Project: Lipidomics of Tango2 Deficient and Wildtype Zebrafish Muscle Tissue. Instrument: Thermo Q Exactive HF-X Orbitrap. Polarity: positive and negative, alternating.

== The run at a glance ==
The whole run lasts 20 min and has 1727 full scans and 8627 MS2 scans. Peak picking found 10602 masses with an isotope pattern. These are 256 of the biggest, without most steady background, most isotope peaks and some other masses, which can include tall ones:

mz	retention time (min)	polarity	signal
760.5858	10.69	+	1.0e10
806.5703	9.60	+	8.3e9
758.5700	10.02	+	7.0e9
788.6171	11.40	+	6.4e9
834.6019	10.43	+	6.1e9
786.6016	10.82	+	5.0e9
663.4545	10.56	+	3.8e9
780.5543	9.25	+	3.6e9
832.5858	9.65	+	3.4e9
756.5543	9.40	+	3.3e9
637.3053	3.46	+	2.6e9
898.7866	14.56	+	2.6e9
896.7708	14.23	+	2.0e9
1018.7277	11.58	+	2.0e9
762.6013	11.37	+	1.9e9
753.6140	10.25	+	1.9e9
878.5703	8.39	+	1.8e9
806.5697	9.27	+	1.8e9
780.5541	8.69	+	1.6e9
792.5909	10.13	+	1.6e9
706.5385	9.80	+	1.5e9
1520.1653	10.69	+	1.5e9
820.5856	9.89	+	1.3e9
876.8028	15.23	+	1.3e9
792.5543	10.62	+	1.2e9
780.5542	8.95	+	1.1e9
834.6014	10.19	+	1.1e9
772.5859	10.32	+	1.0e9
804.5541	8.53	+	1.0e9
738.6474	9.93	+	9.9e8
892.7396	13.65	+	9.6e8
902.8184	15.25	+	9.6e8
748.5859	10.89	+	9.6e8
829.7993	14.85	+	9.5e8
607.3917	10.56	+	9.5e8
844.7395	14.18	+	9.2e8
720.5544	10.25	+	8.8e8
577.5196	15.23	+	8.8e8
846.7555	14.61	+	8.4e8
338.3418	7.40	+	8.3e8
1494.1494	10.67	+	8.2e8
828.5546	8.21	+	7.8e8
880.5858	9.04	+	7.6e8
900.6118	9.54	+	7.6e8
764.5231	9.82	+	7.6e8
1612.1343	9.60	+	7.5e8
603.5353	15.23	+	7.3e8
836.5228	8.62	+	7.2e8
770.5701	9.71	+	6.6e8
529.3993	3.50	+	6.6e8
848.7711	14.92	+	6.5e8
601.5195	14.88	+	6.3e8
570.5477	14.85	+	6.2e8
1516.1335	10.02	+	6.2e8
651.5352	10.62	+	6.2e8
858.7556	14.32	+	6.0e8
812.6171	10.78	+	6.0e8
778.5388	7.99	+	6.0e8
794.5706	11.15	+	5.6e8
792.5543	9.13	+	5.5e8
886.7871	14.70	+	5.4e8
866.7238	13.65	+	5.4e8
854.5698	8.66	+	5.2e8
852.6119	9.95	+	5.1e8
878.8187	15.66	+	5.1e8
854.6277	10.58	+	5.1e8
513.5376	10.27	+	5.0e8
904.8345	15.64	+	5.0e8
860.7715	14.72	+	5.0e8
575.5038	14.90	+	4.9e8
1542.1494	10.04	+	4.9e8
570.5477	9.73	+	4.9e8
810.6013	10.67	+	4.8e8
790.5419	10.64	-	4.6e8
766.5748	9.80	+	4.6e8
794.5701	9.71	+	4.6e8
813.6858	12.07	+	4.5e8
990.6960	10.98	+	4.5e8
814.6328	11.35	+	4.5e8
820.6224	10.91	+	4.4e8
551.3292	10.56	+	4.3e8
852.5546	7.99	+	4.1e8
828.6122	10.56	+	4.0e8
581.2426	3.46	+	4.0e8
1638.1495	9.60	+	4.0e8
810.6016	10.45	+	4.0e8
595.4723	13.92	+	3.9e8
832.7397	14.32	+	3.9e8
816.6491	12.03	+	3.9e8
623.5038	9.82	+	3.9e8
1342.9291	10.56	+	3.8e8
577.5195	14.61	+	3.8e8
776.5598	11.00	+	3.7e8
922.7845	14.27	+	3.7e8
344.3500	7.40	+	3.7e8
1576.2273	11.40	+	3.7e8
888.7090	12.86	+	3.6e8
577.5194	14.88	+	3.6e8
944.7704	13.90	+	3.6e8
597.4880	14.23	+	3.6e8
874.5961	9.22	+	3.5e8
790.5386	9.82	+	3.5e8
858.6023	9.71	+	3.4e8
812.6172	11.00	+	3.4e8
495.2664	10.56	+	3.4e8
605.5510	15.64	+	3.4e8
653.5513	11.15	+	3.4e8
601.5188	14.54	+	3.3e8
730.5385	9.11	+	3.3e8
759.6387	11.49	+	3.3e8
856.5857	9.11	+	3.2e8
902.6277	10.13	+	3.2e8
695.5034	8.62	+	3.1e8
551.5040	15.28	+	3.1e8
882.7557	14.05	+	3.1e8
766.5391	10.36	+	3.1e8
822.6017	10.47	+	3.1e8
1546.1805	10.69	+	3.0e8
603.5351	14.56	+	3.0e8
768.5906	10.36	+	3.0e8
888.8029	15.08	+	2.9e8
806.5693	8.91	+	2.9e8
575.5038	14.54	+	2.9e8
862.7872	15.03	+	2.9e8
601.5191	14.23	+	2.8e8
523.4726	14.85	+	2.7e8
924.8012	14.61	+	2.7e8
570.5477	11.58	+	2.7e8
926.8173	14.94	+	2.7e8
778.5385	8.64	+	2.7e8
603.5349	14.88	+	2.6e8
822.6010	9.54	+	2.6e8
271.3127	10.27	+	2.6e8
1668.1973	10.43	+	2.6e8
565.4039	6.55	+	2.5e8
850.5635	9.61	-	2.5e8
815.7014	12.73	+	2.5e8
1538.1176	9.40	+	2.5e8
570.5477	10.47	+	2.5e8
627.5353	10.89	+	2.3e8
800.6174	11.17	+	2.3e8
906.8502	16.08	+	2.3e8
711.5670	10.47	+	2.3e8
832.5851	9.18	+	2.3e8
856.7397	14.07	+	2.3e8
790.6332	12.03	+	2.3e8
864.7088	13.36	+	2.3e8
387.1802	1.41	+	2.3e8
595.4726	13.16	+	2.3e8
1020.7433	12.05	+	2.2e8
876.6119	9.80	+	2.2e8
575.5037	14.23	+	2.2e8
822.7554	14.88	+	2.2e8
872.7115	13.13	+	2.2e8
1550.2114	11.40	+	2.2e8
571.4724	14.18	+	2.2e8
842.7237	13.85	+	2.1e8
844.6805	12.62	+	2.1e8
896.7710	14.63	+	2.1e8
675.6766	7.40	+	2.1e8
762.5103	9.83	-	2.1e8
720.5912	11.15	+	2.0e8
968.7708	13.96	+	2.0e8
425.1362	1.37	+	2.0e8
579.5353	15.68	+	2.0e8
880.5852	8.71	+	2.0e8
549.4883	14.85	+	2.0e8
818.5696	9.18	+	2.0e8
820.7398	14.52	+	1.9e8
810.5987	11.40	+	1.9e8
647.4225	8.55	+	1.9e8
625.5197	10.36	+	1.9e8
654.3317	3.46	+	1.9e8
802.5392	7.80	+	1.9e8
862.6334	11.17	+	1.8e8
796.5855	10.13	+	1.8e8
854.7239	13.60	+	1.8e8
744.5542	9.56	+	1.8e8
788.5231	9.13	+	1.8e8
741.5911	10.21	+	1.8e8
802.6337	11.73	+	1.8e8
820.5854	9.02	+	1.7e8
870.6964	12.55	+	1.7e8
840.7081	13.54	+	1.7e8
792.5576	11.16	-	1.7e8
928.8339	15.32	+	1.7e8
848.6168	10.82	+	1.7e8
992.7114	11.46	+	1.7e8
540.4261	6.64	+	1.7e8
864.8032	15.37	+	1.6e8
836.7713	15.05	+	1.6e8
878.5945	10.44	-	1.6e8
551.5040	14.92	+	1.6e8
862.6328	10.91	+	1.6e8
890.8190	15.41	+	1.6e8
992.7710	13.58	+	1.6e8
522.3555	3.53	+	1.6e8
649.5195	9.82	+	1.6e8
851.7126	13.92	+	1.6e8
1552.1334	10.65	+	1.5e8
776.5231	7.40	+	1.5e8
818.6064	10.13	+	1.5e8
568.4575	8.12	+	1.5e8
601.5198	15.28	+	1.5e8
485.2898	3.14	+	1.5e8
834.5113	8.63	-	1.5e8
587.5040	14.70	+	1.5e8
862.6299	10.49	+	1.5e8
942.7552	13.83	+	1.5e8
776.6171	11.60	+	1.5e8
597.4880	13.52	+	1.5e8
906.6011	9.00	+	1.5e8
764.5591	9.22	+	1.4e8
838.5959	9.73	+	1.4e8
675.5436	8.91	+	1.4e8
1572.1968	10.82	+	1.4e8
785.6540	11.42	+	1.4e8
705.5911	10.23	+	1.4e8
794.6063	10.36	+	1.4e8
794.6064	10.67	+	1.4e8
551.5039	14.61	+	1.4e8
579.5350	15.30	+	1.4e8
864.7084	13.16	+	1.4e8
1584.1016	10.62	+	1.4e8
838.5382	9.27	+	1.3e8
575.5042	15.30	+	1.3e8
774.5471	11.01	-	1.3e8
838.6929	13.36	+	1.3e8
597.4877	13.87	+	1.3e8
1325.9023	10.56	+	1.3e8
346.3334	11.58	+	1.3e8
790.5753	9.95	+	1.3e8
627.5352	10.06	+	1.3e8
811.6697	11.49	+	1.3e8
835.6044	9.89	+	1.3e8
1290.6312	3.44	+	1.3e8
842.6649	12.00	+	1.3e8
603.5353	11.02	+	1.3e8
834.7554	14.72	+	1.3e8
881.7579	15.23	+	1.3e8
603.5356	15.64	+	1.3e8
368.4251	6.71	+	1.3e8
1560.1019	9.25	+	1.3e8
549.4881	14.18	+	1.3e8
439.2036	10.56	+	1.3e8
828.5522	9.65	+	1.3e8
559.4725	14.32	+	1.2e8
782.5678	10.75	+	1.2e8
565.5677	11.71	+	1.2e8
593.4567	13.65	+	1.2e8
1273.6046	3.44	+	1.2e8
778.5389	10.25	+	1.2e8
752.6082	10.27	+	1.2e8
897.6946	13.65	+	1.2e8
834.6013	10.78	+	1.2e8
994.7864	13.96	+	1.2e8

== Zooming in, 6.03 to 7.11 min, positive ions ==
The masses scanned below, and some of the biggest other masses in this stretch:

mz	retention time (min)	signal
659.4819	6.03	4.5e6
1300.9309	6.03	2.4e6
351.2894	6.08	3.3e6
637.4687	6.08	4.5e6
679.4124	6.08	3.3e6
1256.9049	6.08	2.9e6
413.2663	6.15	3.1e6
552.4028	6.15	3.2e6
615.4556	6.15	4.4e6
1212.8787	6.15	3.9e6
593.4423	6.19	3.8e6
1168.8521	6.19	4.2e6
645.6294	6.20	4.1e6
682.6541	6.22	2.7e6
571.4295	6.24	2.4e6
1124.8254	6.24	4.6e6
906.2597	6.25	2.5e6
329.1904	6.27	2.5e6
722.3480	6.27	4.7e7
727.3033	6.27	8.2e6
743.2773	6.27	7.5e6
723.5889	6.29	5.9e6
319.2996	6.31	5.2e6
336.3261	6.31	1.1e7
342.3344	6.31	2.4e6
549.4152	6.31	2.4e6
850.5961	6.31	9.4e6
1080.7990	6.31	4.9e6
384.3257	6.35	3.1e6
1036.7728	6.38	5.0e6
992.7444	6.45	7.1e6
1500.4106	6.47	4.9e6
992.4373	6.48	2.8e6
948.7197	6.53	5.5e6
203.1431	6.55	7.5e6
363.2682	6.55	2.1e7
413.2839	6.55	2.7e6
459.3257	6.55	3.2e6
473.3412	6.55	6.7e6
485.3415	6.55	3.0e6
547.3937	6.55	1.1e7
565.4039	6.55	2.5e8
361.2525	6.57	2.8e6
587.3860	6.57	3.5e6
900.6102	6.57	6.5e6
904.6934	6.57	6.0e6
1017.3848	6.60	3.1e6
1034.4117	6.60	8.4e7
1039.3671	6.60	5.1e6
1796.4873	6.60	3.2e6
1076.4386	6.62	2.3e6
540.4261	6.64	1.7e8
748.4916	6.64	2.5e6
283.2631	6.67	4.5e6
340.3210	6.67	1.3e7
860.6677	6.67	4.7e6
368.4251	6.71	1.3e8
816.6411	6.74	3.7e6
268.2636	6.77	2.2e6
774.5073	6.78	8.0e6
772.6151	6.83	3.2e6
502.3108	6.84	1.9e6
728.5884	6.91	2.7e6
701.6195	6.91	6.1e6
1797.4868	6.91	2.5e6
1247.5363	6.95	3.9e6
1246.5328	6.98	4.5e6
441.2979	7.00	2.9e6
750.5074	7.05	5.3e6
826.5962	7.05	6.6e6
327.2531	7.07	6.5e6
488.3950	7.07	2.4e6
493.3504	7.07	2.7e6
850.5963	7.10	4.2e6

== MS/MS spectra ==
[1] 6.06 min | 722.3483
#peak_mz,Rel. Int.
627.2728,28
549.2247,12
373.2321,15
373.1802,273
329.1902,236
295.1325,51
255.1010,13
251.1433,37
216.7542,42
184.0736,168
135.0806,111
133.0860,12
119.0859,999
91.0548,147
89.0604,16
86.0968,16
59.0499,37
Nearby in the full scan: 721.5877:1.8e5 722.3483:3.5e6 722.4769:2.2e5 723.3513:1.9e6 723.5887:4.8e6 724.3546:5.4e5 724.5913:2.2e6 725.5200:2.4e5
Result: [M+NH4]+ of C47H44O6; best candidate, uncertain: CC(C)(c1ccccc1)c1ccc(OC(=O)Oc2ccc(C(C)(C)c3ccc(OC(=O)Oc4ccc(C(C)(C)c5ccccc5)cc4)cc3)cc2)cc1.
Peaks:
- 373.1802 C25H25O3+
- 329.1902 C24H25O+
- 135.0806 C9H11O+
- 119.0859 C9H11+
- 91.0548 C7H7+
Structure candidates for C47H44O6 [M+NH4]+, most likely first:
- 0.56 CC(C)(c1ccccc1)c1ccc(OC(=O)Oc2ccc(C(C)(C)c3ccc(OC(=O)Oc4ccc(C(C)(C)c5ccccc5)cc4)cc3)cc2)cc1
- 0.44 other

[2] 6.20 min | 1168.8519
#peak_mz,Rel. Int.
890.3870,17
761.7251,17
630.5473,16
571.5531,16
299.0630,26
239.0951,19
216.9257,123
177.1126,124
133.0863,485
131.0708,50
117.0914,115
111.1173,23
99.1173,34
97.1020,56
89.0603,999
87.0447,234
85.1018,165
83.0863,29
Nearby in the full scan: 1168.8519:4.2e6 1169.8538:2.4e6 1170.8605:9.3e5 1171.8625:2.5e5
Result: [M+NH4]+ of C58H118O21; a weak lead is CCCCCCCCCCCCCCCCCCOCCOCCOCCOCCOCCOCCOCCOCCOCCOCCOCCOCCOCCOCCOCCOCCOCCOCCOCCOCCO or something close to it.
Peaks:
- 177.1126 C8H17O4+
- 133.0863 C6H13O3+
- 131.0708 C6H11O3+
- 117.0914 C6H13O2+
- 97.1020 C7H13+
- 89.0603 C4H9O2+
- 87.0447 C4H7O2+
- 85.1018 C6H13+

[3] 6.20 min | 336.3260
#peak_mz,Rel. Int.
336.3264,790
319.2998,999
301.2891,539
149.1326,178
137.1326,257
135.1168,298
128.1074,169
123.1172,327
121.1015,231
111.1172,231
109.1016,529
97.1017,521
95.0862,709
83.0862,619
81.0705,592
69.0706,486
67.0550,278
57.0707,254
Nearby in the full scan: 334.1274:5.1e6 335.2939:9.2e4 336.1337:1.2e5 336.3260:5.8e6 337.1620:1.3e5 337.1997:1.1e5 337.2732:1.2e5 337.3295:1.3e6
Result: C22H42NO+; most likely C22H41NO as [M+H]+. No structure assigned.
Peaks:
- 336.3264 precursor
- 319.2998 C22H39O+ loss of NH3
- 301.2891 C22H37+ loss of H2O + NH3
- 149.1326 C11H17+
- 137.1326 C10H17+
- 135.1168 C10H15+
- 128.1074 C7H14NO+
- 123.1172 C9H15+
- 121.1015 C9H13+
- 111.1172 C8H15+
- 109.1016 C8H13+
- 97.1017 C7H13+
- 95.0862 C7H11+
- 83.0862 C6H11+
- 81.0705 C6H9+
- 69.0706 C5H9+
- 67.0550 C5H7+
- 57.0707 C4H9+

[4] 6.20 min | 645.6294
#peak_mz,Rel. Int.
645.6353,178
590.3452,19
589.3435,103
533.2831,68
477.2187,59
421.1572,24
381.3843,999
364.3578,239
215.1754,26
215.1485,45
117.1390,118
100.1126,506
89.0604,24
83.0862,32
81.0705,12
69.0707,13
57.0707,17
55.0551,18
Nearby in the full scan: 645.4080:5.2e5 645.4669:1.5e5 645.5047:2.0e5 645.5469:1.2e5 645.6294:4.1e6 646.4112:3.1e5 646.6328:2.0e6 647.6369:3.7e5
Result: C42H81N2O2+; most likely C42H80N2O2 as [M+H]+. No structure assigned.
Peaks:
- 645.6353 precursor
- 381.3843 C24H49N2O+
- 364.3578 C24H46NO+
- 117.1390 C6H17N2+
- 100.1126 C6H14N+
Structure candidates for C42H80N2O2 [M+H]+, most likely first:
- 0.58 N-[6-[[(Z)-octadec-9-enoyl]amino]hexyl]octadec-9-enamide, CCCCCCCCC=CCCCCCCCC(=O)NCCCCCCNC(=O)CCCCCCCC=CCCCCCCCC
- 0.42 other

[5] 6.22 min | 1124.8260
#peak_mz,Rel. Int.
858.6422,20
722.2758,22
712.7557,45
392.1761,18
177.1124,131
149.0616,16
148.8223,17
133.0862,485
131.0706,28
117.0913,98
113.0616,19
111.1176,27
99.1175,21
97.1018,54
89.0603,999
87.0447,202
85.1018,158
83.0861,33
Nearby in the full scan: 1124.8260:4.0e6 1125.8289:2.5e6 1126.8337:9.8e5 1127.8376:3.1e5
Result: [M+NH4]+ of C56H114O20; a weak lead is CCCCCCCCCCCCCCCCCCOCCOCCOCCOCCOCCOCCOCCOCCOCCOCCOCCOCCOCCOCCOCCOCCOCCOCCOCCO or something close to it.
Peaks:
- 177.1124 C8H17O4+
- 133.0862 C6H13O3+
- 117.0913 C6H13O2+
- 97.1018 C7H13+
- 89.0603 C4H9O2+
- 87.0447 C4H7O2+
- 85.1018 C6H13+
Structure candidates for C56H114O20 [M+NH4]+, most likely first:
- 0.41 CCCCCCCCCCCCCCCCCCOCCOCCOCCOCCOCCOCCOCCOCCOCCOCCOCCOCCOCCOCCOCCOCCOCCOCCOCCO
- 0.59 other

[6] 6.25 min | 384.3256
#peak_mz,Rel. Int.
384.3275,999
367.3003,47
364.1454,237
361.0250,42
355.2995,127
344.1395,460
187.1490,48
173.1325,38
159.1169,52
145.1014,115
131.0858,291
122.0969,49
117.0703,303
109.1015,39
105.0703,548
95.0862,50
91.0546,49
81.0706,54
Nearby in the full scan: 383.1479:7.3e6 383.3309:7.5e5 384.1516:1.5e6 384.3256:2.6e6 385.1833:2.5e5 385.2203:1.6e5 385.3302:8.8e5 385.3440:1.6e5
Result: Tentative composition C26H42NO+.
Peaks:
- 384.3275 precursor
- 367.3003 C26H39O+ loss of NH3
- 355.2995 C25H39O+ loss of CH3N
- 187.1490 C14H19+
- 173.1325 C13H17+
- 159.1169 C12H15+
- 145.1014 C11H13+
- 131.0858 C10H11+
- 122.0969 C8H12N+
- 117.0703 C9H9+
- 109.1015 C8H13+
- 105.0703 C8H9+
- 95.0862 C7H11+
- 91.0546 C7H7+
- 81.0706 C6H9+

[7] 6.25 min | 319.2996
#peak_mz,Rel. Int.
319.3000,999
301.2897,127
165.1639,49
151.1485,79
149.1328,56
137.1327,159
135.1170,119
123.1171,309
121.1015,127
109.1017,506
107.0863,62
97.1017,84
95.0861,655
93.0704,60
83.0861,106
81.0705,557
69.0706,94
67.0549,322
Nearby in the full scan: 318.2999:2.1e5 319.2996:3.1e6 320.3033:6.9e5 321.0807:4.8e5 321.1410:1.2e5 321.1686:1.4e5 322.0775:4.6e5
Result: Appears at about the same time as scan 3, and together they fit one molecule, C22H41NO, as [M+H]+ there and [M+H-NH3]+ here. The ion is then C22H39O+.
Peaks:
- 319.3000 precursor
- 301.2897 C22H37+ loss of H2O
- 165.1639 C12H21+
- 151.1485 C11H19+
- 149.1328 C11H17+
- 137.1327 C10H17+
- 135.1170 C10H15+
- 123.1171 C9H15+
- 121.1015 C9H13+
- 109.1017 C8H13+
- 107.0863 C8H11+
- 97.1017 C7H13+
- 95.0861 C7H11+
- 93.0704 C7H9+
- 83.0861 C6H11+
- 81.0705 C6H9+
- 69.0706 C5H9+
- 67.0549 C5H7+

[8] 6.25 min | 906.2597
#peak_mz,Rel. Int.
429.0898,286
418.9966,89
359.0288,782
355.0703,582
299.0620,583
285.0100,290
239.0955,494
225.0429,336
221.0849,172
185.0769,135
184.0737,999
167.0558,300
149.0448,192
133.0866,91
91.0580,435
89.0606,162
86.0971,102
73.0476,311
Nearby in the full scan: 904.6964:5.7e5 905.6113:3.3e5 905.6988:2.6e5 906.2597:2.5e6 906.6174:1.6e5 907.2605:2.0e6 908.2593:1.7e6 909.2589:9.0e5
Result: Likely siloxane background ion.

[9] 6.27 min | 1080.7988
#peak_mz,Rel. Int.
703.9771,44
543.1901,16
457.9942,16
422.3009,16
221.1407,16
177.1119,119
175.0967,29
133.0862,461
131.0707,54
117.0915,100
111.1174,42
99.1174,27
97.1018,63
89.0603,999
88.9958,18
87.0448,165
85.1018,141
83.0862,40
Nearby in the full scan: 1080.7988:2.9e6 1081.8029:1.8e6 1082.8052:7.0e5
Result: C54H114NO19+; most likely C54H110O19 as [M+NH4]+. No structure assigned. Likely class: Organooxygen compounds.
Peaks:
- 177.1119 C8H17O4+
- 133.0862 C6H13O3+
- 131.0707 C6H11O3+
- 117.0915 C6H13O2+
- 111.1174 C8H15+
- 97.1018 C7H13+
- 89.0603 C4H9O2+
- 87.0448 C4H7O2+
- 85.1018 C6H13+
Structure candidates for C54H110O19 [M+NH4]+, most likely first:
- 0.48 CCCCCCCCCCCCCCCCCCOCCOCCOCCOCCOCCOCCOCCOCCOCCOCCOCCOCCOCCOCCOCCOCCOCCOCCO
- 0.52 other

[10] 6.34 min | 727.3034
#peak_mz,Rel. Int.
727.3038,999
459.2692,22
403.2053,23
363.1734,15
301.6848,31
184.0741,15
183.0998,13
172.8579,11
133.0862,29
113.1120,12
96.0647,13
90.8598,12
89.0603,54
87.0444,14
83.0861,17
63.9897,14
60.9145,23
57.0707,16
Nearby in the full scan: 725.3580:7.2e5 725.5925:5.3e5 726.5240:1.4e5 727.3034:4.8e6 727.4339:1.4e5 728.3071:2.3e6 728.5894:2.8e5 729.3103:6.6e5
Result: This mass peaks at the same time as that of scan 1, and together they fit one molecule, C47H44O6, as [M+NH4]+ there and [M+Na]+ here. [M+Na]+ of C47H44O6; best candidate, uncertain: CC(C)(c1ccccc1)c1ccc(OC(=O)Oc2ccc(C(C)(C)c3ccc(OC(=O)Oc4ccc(C(C)(C)c5ccccc5)cc4)cc3)cc2)cc1. Another ion of the same compound would help confirm this.
Peaks:
- 727.3038 precursor
- 363.1734 C25H24NaO+
- 183.0998 C8H16NaO3+
- 87.0444 C4H7O2+
- 83.0861 C6H11+
- 57.0707 C4H9+

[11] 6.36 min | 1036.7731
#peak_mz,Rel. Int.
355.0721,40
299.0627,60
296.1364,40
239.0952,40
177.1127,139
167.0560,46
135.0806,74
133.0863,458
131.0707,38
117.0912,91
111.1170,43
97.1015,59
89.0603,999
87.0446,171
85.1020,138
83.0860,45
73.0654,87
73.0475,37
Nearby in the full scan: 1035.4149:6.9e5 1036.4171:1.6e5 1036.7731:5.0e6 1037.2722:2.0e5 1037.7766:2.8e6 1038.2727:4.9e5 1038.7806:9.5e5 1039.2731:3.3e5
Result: C52H110NO18+; most likely C52H106O18 as [M+NH4]+. No structure assigned.
Peaks:
- 299.0627 C9H15O11+
- 177.1127 C8H17O4+
- 167.0560 C5H11O6+
- 135.0806 C9H11O+
- 133.0863 C6H13O3+
- 117.0912 C6H13O2+
- 111.1170 C8H15+
- 97.1015 C7H13+
- 89.0603 C4H9O2+
- 87.0446 C4H7O2+
- 85.1020 C6H13+
- 83.0860 C6H11+
- 73.0654 C4H9O+
Structure candidates for C52H106O18 [M+NH4]+, most likely first:
- 0.48 CCCCCCCCCCCCCCCCCCOCCOCCOCCOCCOCCOCCOCCOCCOCCOCCOCCOCCOCCOCCOCCOCCOCCO
- 0.52 other

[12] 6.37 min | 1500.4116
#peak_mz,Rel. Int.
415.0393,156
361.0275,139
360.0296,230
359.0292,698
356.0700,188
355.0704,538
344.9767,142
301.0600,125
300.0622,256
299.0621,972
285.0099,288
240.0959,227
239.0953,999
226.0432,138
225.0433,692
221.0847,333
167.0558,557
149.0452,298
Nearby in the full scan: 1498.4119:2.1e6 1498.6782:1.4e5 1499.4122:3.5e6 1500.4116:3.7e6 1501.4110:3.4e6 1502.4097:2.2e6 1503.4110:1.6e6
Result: Likely siloxane background ion.

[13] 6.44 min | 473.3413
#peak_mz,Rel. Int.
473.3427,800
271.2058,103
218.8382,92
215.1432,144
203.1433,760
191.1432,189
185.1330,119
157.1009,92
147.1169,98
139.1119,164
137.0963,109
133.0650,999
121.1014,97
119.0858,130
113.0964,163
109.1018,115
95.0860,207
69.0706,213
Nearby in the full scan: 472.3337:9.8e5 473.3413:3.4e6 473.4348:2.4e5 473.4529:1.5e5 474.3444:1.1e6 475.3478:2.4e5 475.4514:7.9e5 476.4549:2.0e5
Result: Tentative composition C33H45O2+.
Peaks:
- 473.3427 precursor
- 271.2058 C19H27O+
- 215.1432 C15H19O+
- 203.1433 C14H19O+
- 191.1432 C13H19O+
- 185.1330 C14H17+
- 157.1009 C12H13+
- 147.1169 C11H15+
- 139.1119 C9H15O+
- 137.0963 C9H13O+
- 133.0650 C9H9O+
- 121.1014 C9H13+
- 119.0858 C9H11+
- 113.0964 C7H13O+
- 109.1018 C8H13+
- 95.0860 C7H11+
- 69.0706 C5H9+

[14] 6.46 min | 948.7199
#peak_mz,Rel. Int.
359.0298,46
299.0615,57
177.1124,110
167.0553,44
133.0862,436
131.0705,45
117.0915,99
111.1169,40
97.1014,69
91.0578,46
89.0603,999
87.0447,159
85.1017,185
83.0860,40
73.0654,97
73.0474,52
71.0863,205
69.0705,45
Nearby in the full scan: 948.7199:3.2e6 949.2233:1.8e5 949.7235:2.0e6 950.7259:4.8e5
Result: C48H102NO16+; most likely C48H98O16 as [M+NH4]+. No structure assigned.
Peaks:
- 299.0615 C9H15O11+
- 177.1124 C8H17O4+
- 167.0553 C5H11O6+
- 133.0862 C6H13O3+
- 131.0705 C6H11O3+
- 117.0915 C6H13O2+
- 97.1014 C7H13+
- 89.0603 C4H9O2+
- 87.0447 C4H7O2+
- 85.1017 C6H13+
- 73.0654 C4H9O+
- 71.0863 C5H11+
- 69.0705 C5H9+
Structure candidates for C48H98O16 [M+NH4]+, most likely first:
- 0.48 CCCCCCCCCCCCCCCCCCOCCOCCOCCOCCOCCOCCOCCOCCOCCOCCOCCOCCOCCOCCOCCO
- 0.52 other

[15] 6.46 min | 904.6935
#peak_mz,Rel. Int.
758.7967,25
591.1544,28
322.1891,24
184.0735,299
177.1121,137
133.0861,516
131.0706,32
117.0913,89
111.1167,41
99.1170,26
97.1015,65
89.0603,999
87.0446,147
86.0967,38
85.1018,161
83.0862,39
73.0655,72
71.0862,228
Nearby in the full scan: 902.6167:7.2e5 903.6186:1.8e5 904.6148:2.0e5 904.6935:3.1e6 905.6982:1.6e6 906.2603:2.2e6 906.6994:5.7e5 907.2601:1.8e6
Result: C46H98NO15+; most likely C46H94O15 as [M+NH4]+. No structure assigned. Likely class: Organooxygen compounds.
Peaks:
- 177.1121 C8H17O4+
- 133.0861 C6H13O3+
- 117.0913 C6H13O2+
- 111.1167 C8H15+
- 97.1015 C7H13+
- 89.0603 C4H9O2+
- 87.0446 C4H7O2+
- 85.1018 C6H13+
- 73.0655 C4H9O+
- 71.0862 C5H11+
Structure candidates for C46H94O15 [M+NH4]+, most likely first:
- 0.49 CCCCCCCCCCCCCCCCCCOCCOCCOCCOCCOCCOCCOCCOCCOCCOCCOCCOCCOCCOCCO
- 0.51 other

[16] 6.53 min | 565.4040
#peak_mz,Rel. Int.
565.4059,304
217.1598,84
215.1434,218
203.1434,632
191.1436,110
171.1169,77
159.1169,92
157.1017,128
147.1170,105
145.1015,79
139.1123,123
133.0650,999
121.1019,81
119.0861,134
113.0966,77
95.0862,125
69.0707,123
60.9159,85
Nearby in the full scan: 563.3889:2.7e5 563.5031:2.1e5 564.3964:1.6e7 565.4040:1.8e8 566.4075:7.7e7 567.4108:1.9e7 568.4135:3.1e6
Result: Putatively Canthaxanthin (Euglenanone) (C40H52O2, [M+H]+): CC(C=CC=C(C)C=CC1=C(C)C(=O)CCC1(C)C)=CC=CC=C(C)C=CC=C(C)C=CC1=C(C)C(=O)CCC1(C)C.
Peaks:
- 565.4059 precursor
- 215.1434 C15H19O+
- 203.1434 C14H19O+ (*C=C(C)C=CC1=C(C)C(=O)CCC1(C)C)
- 191.1436 C13H19O+
- 171.1169 C13H15+
- 159.1169 C12H15+
- 157.1017 C12H13+
- 147.1170 C11H15+
- 145.1015 C11H13+
- 139.1123 C9H15O+ (*C1=C(C)C(=O)CCC1(C)C)
- 133.0650 C9H9O+
- 121.1019 C9H13+
- 119.0861 C9H11+
- 113.0966 C7H13O+
- 95.0862 C7H11+
- 69.0707 C5H9+

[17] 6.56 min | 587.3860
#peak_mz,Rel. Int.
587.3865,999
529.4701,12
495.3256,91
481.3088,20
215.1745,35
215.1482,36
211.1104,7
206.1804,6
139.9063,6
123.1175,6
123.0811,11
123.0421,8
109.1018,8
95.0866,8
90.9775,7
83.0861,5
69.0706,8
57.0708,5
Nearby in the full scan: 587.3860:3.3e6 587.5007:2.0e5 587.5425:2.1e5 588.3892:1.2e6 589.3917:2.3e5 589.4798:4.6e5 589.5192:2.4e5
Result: Elutes with scan 16, and the two masses fit one molecule, C40H52O2, as [M+H]+ there and [M+Na]+ here. [M+Na]+ of C40H52O2: Canthaxanthin (Euglenanone), CC(C=CC=C(C)C=CC1=C(C)C(=O)CCC1(C)C)=CC=CC=C(C)C=CC=C(C)C=CC1=C(C)C(=O)CCC1(C)C, or an isomer much like it. Likely class: Prenol lipids. Another ion of the same compound would help confirm this.
Peaks:
- 587.3865 precursor
- 481.3088 C32H42NaO2+
- 211.1104 C13H16NaO+
- 123.1175 C9H15+
- 123.0811 C8H11O+
- 123.0421 C5H8NaO2+
- 109.1018 C8H13+
- 95.0866 C7H11+
- 83.0861 C6H11+
- 69.0706 C5H9+
- 57.0708 C4H9+

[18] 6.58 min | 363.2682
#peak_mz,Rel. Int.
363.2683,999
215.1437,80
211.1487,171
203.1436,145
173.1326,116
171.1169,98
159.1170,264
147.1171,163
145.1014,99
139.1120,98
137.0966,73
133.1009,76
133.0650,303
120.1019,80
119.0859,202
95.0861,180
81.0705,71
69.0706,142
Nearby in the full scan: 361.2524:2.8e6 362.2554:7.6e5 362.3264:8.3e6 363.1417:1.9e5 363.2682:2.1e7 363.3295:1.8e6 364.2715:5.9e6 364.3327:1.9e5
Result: C26H35O+; most likely C26H34O as [M+H]+. No structure assigned.
Peaks:
- 363.2683 precursor
- 215.1437 C15H19O+
- 211.1487 C16H19+
- 203.1436 C14H19O+
- 173.1326 C13H17+
- 171.1169 C13H15+
- 159.1170 C12H15+
- 147.1171 C11H15+
- 145.1014 C11H13+
- 139.1120 C9H15O+
- 137.0966 C9H13O+
- 133.1009 C10H13+
- 133.0650 C9H9O+
- 119.0859 C9H11+
- 95.0861 C7H11+
- 81.0705 C6H9+
- 69.0706 C5H9+
Structure candidates, most likely first:
- 0.17 C=CC(C)=CC=CC=C(C)C=CC=C(C)C=CC1=C(C)C(=O)CCC1(C)C as [M+H]+ (in silico)
- 0.04 C=CC(C)=CC=CC=C(C)C=CC=C(C)C=CC12OC1(C)CC(O)CC2(C)C as [M+H-H2O]+
- 0.79 other

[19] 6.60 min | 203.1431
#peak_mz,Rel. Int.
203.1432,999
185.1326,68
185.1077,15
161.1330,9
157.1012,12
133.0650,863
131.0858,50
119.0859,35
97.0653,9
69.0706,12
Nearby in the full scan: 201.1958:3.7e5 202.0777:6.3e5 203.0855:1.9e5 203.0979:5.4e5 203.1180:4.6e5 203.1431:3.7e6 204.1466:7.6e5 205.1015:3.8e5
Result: Comes out with scan 16, which has this ion among its fragments, so it may be a piece formed before the scan. From this scan alone: Composition C14H19O+; not identified further.
Peaks:
- 203.1432 precursor
- 185.1326 C14H17+ loss of H2O
- 133.0650 C9H9O+ loss of C5H10
- 131.0858 C10H11+ loss of C4H8O
- 119.0859 C9H11+ loss of C5H8O

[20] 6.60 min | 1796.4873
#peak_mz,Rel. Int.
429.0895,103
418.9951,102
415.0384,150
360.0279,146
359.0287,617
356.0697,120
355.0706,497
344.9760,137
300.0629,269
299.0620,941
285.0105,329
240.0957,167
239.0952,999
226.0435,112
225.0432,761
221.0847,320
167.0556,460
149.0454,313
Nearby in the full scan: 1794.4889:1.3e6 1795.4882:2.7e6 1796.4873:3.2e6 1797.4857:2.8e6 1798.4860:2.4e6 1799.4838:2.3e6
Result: Likely siloxane background ion.

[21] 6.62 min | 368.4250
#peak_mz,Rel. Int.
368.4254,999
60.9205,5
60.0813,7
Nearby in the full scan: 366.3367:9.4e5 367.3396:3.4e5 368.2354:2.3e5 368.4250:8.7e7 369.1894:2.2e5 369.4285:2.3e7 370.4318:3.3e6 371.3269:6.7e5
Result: Tentative composition C25H54N+. Likely class: Organonitrogen compounds.
Peaks:
- 368.4254 precursor
- 60.0813 C3H10N+

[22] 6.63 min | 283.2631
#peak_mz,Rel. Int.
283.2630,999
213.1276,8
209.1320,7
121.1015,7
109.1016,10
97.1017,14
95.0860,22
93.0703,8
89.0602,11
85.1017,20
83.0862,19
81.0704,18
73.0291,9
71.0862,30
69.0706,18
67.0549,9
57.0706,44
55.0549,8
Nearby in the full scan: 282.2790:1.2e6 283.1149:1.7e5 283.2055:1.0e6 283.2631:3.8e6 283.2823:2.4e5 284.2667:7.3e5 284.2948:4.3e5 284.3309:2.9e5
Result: Composition C18H35O2+; not identified further.
Peaks:
- 283.2630 precursor
- 121.1015 C9H13+
- 109.1016 C8H13+
- 97.1017 C7H13+
- 95.0860 C7H11+
- 93.0703 C7H9+
- 85.1017 C6H13+
- 83.0862 C6H11+
- 81.0704 C6H9+
- 73.0291 C3H5O2+
- 71.0862 C5H11+
- 69.0706 C5H9+
- 67.0549 C5H7+
- 57.0706 C4H9+
- 55.0549 C4H7+

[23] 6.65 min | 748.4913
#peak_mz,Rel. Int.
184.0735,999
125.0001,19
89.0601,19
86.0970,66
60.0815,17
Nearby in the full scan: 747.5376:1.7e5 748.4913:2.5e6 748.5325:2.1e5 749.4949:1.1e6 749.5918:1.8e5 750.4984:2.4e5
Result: PC 34:7, C42H70NO8P, [M+H]+; phosphatidylcholine by its class-specific fragments.
Peaks:
- 184.0735 C5H15NO4P+
- 86.0970 C5H12N+

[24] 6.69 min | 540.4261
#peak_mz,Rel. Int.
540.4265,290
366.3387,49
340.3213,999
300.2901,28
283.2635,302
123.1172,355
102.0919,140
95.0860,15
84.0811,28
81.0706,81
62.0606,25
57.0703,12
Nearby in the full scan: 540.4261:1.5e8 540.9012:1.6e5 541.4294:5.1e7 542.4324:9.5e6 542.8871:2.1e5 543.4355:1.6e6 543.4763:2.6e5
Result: Composition C31H58NO6+; not identified further.
Peaks:
- 540.4265 precursor
- 366.3387 C23H44NO2+
- 340.3213 C21H42NO2+
- 283.2635 C18H35O2+
- 123.1172 C9H15+
- 102.0919 C5H12NO+
- 81.0706 C6H9+

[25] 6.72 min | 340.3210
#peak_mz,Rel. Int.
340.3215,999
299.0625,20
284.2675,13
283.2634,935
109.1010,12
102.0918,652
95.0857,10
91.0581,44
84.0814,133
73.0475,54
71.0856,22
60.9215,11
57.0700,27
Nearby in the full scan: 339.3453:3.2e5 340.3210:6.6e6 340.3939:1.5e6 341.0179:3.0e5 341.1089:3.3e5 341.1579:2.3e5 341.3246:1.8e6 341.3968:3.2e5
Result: Appears at about the same time as scan 24, which has this ion among its fragments, so it may be a piece formed before the scan. Without that clue: Composition C21H42NO2+; not identified further. Possibly formed in the source.
Peaks:
- 340.3215 precursor
- 283.2634 C18H35O2+ loss of C3H7N
- 102.0918 C5H12NO+
- 84.0814 C5H10N+

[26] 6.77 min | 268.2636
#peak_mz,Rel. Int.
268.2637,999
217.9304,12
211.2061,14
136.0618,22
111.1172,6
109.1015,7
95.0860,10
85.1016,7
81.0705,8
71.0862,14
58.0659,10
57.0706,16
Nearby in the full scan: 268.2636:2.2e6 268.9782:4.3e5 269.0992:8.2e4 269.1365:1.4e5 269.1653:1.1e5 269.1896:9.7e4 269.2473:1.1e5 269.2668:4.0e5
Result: Composition C17H34NO+; not identified further.
Peaks:
- 268.2637 precursor
- 211.2061 C14H27O+ loss of C3H7N
- 111.1172 C8H15+
- 109.1015 C8H13+
- 95.0860 C7H11+
- 85.1016 C6H13+
- 81.0705 C6H9+
- 71.0862 C5H11+
- 58.0659 C3H8N+
- 57.0706 C4H9+

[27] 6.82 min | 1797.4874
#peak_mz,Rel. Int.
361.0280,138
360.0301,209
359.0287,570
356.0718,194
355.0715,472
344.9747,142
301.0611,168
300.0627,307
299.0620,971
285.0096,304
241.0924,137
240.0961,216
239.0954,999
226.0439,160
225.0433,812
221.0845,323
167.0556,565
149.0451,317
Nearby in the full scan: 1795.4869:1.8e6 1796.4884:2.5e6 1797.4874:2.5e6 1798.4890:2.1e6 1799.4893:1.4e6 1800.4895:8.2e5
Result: Likely siloxane background ion.

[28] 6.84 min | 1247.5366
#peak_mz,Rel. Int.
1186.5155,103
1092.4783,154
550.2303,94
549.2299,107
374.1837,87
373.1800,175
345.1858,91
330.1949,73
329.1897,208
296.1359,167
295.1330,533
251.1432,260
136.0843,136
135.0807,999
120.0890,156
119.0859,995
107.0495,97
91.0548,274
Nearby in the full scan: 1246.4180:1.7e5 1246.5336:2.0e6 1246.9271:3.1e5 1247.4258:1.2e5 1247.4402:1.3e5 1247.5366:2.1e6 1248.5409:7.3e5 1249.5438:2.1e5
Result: Low-mass fragments fit 119.0859 C9H11+, 91.0548 C7H7+. Often a marker: 91.0548 (benzyl or tropylium); isomers are possible.

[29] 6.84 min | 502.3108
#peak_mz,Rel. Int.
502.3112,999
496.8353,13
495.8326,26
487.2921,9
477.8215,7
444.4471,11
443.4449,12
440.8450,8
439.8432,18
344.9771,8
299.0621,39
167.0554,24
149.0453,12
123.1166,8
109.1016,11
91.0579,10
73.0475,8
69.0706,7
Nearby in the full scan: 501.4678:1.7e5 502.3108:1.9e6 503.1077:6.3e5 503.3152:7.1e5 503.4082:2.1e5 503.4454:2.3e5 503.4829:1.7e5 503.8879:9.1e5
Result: Low-mass fragments fit 123.1166 C9H15+, 109.1016 C8H13+, 69.0706 C5H9+.

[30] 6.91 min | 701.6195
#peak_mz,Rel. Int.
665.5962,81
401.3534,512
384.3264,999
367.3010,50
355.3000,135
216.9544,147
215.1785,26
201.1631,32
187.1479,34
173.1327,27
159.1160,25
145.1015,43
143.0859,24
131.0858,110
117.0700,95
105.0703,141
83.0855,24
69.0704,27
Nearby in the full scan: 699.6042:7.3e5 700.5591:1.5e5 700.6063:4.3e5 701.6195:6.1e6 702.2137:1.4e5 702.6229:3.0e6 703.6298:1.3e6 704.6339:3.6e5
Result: Tentative composition C44H81N2O4+. Likely class: Fatty Acyls.
Peaks:
- 401.3534 C26H45N2O+
- 384.3264 C26H42NO+
- 367.3010 C26H39O+
- 355.3000 C25H39O+
- 145.1015 C11H13+
- 131.0858 C10H11+
- 117.0700 C9H9+
- 105.0703 C8H9+
Structure candidates for C44H80N2O4 [M+H]+, most likely first:
- 0.43 CCCCCCC(O)CCCCCCCCCCC(=O)NCc1cccc(CNC(=O)CCCCCCCCCCC(O)CCCCCC)c1
- 0.57 other

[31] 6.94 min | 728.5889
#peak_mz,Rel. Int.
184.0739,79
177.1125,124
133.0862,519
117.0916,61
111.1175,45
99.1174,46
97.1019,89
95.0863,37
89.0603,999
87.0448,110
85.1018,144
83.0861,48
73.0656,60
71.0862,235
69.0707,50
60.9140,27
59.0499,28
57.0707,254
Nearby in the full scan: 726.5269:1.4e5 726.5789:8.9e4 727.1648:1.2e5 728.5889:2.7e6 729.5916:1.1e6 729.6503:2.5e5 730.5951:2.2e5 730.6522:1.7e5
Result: [M+NH4]+ of C38H78O11; a weak lead is CCCCCCCCCCCCCCCCCCOCCOCCOCCOCCOCCOCCOCCOCCOCCOCCO or something close to it.
Peaks:
- 117.0916 C6H13O2+
- 111.1175 C8H15+
- 99.1174 C7H15+
- 97.1019 C7H13+
- 87.0448 C4H7O2+
- 85.1018 C6H13+
- 83.0861 C6H11+
- 73.0656 C4H9O+
- 71.0862 C5H11+
- 69.0707 C5H9+
- 57.0707 C4H9+

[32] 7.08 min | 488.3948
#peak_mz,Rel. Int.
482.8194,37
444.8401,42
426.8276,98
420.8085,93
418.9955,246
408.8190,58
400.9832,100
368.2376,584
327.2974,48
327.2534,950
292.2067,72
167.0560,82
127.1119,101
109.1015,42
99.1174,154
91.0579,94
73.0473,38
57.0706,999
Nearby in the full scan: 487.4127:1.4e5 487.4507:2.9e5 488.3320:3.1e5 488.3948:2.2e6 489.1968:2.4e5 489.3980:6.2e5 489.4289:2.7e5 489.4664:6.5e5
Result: Tentative composition C27H54NO6+.
Peaks:
- 327.2534 C19H35O4+
- 167.0560 C5H11O6+
- 127.1119 C8H15O+
- 109.1015 C8H13+
- 99.1174 C7H15+
- 57.0706 C4H9+

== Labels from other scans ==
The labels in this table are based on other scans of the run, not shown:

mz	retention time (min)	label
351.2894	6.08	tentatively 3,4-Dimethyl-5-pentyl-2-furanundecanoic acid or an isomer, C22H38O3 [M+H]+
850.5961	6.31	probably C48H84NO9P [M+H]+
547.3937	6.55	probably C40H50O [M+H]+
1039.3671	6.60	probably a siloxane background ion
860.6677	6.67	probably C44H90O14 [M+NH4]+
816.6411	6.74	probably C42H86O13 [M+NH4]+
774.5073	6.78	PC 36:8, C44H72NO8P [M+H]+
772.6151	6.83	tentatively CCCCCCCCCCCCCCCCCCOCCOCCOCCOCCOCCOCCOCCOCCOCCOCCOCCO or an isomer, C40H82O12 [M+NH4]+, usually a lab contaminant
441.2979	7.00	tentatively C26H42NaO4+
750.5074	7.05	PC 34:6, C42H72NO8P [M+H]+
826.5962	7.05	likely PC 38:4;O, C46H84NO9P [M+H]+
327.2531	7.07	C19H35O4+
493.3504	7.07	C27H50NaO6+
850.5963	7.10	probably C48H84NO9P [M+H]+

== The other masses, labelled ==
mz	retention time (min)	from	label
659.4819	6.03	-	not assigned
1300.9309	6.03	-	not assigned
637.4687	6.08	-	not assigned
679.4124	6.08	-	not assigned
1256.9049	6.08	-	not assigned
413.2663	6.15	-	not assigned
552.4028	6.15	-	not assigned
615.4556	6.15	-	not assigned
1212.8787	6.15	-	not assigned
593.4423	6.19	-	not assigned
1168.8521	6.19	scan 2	tentatively CCCCCCCCCCCCCCCCCCOCCOCCOCCOCCOCCOCCOCCOCCOCCOCCOCCOCCOCCOCCOCCOCCOCCOCCOCCOCCO or an isomer, C58H118O21 [M+NH4]+, usually a lab contaminant
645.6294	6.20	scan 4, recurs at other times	probably C42H80N2O2 [M+H]+ (perhaps background, or a peak's tail)
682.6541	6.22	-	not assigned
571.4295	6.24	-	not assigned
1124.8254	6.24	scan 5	tentatively CCCCCCCCCCCCCCCCCCOCCOCCOCCOCCOCCOCCOCCOCCOCCOCCOCCOCCOCCOCCOCCOCCOCCOCCOCCO or an isomer, C56H114O20 [M+NH4]+, usually a lab contaminant
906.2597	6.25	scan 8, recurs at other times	probably a siloxane background ion (perhaps background, or a peak's tail)
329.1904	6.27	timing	probably an in-source fragment of the molecule that gives 722.3480 (C47H44O6)
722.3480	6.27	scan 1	tentatively CC(C)(c1ccccc1)c1ccc(OC(=O)Oc2ccc(C(C)(C)c3ccc(OC(=O)Oc4ccc(C(C)(C)c5ccccc5)cc4)cc3)cc2)cc1, C47H44O6 [M+NH4]+
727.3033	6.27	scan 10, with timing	probably [M+Na]+ of the molecule that gives 722.3480 (C47H44O6)
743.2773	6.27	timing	probably [M+K]+ of the molecule that gives 722.3480 (C47H44O6)
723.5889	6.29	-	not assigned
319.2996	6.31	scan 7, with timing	probably [M+H-NH3]+ of the molecule that gives 336.3261 (C22H41NO)
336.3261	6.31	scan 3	probably C22H41NO [M+H]+
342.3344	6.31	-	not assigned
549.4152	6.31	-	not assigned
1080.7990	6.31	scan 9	probably C54H110O19 [M+NH4]+
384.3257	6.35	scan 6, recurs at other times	tentatively C26H42NO+ (perhaps background, or a peak's tail)
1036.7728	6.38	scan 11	probably C52H106O18 [M+NH4]+
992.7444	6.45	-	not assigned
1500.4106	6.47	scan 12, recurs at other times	probably a siloxane background ion (perhaps background, or a peak's tail)
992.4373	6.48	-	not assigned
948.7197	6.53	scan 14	probably C48H98O16 [M+NH4]+
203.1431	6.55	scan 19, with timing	C14H19O+, probably an in-source fragment of the molecule that gives 565.4039 (putatively Canthaxanthin (Euglenanone))
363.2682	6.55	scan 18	probably C26H34O [M+H]+
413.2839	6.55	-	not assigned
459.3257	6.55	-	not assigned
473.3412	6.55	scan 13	tentatively C33H45O2+
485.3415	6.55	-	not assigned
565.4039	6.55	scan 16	putatively Canthaxanthin (Euglenanone), C40H52O2 [M+H]+
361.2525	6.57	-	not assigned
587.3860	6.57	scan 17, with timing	probably [M+Na]+ of the molecule that gives 565.4039 (putatively Canthaxanthin (Euglenanone))
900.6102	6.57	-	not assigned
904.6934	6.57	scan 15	probably C46H94O15 [M+NH4]+
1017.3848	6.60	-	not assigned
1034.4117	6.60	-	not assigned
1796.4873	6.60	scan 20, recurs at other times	probably a siloxane background ion (perhaps background, or a peak's tail)
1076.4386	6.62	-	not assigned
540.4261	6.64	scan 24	C31H58NO6+
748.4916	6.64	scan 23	PC 34:7, C42H70NO8P [M+H]+
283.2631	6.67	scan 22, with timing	C18H35O2+, probably an in-source fragment of the molecule that gives 540.4261 (C31H58NO6+)
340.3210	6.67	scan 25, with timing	C21H42NO2+, probably an in-source fragment of the molecule that gives 540.4261 (C31H58NO6+)
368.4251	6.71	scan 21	tentatively C25H54N+
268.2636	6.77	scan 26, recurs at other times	C17H34NO+ (perhaps background, or a peak's tail)
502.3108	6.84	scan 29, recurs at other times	not assigned (perhaps background, or a peak's tail)
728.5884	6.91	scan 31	tentatively CCCCCCCCCCCCCCCCCCOCCOCCOCCOCCOCCOCCOCCOCCOCCOCCO or an isomer, C38H78O11 [M+NH4]+, usually a lab contaminant
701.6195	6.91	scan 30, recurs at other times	tentatively C44H81N2O4+ (perhaps background, or a peak's tail)
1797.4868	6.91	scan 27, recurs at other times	probably a siloxane background ion (perhaps background, or a peak's tail)
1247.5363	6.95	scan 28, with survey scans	probably an isotope peak of 1246.5328
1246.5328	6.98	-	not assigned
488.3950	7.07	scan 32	tentatively C27H54NO6+

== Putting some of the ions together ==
- At 6.27 min, 4 masses probably come from one molecule, tentatively CC(C)(c1ccccc1)c1ccc(OC(=O)Oc2ccc(C(C)(C)c3ccc(OC(=O)Oc4ccc(C(C)(C)c5ccccc5)cc4)cc3)cc2)cc1 (C47H44O6): 722.3480 [M+NH4]+, 727.3033 [M+Na]+, 743.2773 [M+K]+ and 329.1904 fragment.
- At 6.31 min, 2 masses probably come from one molecule, C22H41NO: 336.3261 [M+H]+ and 319.2996 [M+H-NH3]+.
- At 6.55 min, 3 masses probably come from one molecule, putatively Canthaxanthin (Euglenanone) (C40H52O2): 565.4039 [M+H]+, 587.3860 [M+Na]+ and 203.1431 fragment.